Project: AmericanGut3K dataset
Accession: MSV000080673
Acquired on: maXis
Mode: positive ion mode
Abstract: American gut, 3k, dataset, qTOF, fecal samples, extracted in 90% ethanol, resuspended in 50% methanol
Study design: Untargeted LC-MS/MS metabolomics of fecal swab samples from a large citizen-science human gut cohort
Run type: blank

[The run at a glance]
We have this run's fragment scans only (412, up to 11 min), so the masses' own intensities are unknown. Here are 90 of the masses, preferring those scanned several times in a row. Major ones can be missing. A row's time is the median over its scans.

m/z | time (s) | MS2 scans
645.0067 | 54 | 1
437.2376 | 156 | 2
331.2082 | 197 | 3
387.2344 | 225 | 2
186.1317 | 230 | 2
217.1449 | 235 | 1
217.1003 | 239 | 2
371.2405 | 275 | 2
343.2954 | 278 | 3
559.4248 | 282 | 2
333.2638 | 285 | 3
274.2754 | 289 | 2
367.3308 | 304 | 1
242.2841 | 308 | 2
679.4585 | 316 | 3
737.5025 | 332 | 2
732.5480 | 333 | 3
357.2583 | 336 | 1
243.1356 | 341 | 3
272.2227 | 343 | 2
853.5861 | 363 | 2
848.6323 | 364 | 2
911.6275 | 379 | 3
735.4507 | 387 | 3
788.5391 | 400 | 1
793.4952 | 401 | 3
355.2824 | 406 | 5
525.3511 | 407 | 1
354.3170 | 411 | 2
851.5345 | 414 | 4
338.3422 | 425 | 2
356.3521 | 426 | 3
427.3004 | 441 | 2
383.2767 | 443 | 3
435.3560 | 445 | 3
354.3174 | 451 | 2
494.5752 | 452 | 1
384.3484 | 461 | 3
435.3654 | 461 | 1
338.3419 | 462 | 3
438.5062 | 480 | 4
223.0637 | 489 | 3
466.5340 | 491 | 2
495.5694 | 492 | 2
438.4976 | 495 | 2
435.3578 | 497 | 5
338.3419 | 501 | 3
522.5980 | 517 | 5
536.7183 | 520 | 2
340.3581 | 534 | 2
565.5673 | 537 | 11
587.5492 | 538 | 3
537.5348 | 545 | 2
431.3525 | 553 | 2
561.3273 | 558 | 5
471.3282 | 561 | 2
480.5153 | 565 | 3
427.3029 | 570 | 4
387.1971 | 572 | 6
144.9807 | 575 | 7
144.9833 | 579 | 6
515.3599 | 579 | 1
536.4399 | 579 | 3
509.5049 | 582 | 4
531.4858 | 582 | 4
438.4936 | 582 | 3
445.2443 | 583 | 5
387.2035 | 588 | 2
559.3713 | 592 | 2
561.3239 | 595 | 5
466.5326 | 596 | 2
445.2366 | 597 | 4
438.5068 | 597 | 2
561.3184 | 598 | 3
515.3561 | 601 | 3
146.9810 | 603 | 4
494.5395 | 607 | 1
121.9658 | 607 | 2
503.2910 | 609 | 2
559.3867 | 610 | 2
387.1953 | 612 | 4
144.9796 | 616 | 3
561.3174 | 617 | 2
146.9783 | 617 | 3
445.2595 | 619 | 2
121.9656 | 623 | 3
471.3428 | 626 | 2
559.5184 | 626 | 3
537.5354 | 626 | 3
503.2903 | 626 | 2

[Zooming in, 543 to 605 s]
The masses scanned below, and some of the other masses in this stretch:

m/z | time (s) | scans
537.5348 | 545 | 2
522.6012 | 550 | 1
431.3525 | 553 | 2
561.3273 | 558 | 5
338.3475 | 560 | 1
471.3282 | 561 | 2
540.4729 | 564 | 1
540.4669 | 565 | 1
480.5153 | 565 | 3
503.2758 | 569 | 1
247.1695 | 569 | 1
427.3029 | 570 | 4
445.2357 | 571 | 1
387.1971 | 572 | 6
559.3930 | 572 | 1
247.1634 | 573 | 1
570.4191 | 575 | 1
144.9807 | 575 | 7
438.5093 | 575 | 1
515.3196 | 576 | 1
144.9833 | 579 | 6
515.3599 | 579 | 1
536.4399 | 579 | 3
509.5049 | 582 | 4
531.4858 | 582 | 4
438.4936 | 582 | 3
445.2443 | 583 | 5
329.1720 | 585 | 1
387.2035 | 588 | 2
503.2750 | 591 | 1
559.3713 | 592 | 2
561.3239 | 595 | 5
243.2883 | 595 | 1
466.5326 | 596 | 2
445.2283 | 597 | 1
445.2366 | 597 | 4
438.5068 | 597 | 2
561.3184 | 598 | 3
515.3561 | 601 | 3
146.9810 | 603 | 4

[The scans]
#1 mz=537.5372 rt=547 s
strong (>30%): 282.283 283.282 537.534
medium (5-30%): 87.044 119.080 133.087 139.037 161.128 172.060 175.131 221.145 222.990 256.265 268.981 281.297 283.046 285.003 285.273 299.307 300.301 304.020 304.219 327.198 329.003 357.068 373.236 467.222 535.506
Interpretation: Tentative composition C34H69N2O2+. A better scan would help confirm this.

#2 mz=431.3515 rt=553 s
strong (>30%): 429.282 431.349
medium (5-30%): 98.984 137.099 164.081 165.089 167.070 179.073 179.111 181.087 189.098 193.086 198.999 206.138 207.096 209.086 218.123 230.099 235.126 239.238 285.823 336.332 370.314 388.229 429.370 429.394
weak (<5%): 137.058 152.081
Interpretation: Tentative composition C28H47O3+.

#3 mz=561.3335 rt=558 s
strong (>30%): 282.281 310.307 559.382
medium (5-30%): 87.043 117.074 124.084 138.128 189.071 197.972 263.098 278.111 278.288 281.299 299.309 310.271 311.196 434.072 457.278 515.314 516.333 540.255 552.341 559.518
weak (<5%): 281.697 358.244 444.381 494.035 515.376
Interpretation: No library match. No formula scored well. Low-mass fragments fit 138.128 C9H16N+, 87.043 C4H7O2+.

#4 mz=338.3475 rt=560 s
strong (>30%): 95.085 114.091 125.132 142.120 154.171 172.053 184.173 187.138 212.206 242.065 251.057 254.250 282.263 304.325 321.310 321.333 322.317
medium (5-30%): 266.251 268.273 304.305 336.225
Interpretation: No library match. No formula scored well. Low-mass fragments fit 125.132 C9H17+, 95.085 C7H11+.

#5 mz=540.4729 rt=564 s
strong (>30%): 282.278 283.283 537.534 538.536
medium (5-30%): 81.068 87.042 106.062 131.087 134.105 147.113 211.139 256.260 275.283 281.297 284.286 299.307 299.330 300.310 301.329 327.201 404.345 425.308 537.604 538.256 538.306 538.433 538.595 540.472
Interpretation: Tentative composition C34H63NNaO2+. This ion alone may not settle the call. Much of the strong signal is not assigned to this ion.

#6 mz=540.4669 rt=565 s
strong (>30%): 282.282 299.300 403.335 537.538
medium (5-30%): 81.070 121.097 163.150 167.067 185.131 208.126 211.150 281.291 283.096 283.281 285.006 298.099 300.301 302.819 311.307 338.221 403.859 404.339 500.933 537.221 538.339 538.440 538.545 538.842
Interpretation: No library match. No formula scored well. Low-mass fragments fit 121.097 C4H13N2O2+, 81.070 C6H9+.

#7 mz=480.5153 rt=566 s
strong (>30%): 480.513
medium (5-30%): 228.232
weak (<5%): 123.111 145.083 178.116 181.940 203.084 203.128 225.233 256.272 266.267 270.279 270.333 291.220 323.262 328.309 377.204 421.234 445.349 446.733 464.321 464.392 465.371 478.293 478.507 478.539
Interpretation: Tentative composition C32H66NO+. A better scan would help confirm this.

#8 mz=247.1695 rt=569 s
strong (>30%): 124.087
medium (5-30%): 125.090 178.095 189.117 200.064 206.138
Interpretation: Tentative composition C16H23O2+. A better scan would help confirm this. Much of the strong signal is not assigned to this ion.

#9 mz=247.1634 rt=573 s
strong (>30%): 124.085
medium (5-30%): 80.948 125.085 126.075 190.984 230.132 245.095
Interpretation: Tentative composition C11H23N2O4+. A better scan would help confirm this.

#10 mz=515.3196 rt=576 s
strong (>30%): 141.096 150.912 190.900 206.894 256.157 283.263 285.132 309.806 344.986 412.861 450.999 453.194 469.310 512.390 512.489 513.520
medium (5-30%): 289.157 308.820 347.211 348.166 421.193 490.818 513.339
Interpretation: Tentative composition C27H47O9+. A better scan would help confirm this.

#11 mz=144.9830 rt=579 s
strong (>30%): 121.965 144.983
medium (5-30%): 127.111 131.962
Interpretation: Likely inorganic or metal-containing ion.

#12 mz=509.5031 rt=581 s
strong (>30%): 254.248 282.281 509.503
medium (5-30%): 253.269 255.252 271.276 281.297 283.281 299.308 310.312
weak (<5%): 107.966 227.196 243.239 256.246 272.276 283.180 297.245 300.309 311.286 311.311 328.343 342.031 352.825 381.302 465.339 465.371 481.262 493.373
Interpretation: Tentative composition C32H65N2O2+. A better scan would help confirm this.

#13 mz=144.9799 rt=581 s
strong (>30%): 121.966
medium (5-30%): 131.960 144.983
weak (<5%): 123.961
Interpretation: Likely inorganic or metal-containing ion.

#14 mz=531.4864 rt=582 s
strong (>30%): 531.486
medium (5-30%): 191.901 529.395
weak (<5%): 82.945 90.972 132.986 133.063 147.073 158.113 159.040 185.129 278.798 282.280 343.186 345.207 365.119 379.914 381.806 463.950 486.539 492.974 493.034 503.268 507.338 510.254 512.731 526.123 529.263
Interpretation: Tentative composition C32H64N2NaO2+. This ion alone may not settle the call.

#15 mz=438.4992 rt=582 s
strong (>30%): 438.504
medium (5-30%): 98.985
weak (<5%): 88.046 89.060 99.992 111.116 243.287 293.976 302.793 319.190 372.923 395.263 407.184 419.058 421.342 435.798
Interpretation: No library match. No formula scored well. Low-mass fragments fit 111.116 C8H15+, 89.060 C4H9O2+. Possible markers: 89.060 (polyethylene glycol unit).

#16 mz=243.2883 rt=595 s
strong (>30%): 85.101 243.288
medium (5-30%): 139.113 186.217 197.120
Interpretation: Tentative composition C16H36N+. The selected precursor is its M+1 isotope peak.

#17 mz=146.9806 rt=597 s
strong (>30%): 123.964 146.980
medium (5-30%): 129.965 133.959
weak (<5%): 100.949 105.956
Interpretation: Likely inorganic or metal-containing ion.

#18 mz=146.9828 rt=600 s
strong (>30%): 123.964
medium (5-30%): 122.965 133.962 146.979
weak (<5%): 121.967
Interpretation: Likely inorganic or metal-containing ion.

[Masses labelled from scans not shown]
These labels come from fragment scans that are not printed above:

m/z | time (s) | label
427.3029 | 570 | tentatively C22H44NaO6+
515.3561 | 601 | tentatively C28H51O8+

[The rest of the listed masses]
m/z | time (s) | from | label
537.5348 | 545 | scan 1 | tentatively C34H69N2O2+
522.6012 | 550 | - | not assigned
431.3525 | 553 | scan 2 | tentatively C28H47O3+
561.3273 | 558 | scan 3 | not assigned
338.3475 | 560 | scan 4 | not assigned
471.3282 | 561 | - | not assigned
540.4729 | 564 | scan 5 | tentatively C34H63NNaO2+ (the spectrum may be mixed)
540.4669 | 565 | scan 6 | not assigned
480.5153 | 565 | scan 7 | tentatively C32H66NO+
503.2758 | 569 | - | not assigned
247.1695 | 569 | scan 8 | tentatively C16H23O2+ (the spectrum may be mixed)
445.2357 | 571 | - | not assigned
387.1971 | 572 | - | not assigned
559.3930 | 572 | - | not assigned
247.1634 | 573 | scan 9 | tentatively C11H23N2O4+
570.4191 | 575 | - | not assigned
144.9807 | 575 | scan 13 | probably an inorganic or metal-containing ion
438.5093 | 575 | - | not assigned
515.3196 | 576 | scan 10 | tentatively C27H47O9+
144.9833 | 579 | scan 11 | probably an inorganic or metal-containing ion
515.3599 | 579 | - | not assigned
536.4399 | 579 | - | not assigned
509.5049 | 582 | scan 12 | tentatively C32H65N2O2+
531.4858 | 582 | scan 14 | tentatively C32H64N2NaO2+
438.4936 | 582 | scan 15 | not assigned
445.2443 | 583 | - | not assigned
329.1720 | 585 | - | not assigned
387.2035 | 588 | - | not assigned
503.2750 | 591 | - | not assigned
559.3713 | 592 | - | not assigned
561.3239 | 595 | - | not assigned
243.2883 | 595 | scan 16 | perhaps an isotope peak of C16H36N+
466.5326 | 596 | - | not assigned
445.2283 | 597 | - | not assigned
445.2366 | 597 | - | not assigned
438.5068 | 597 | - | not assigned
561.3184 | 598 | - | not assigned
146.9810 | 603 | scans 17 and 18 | probably an inorganic or metal-containing ion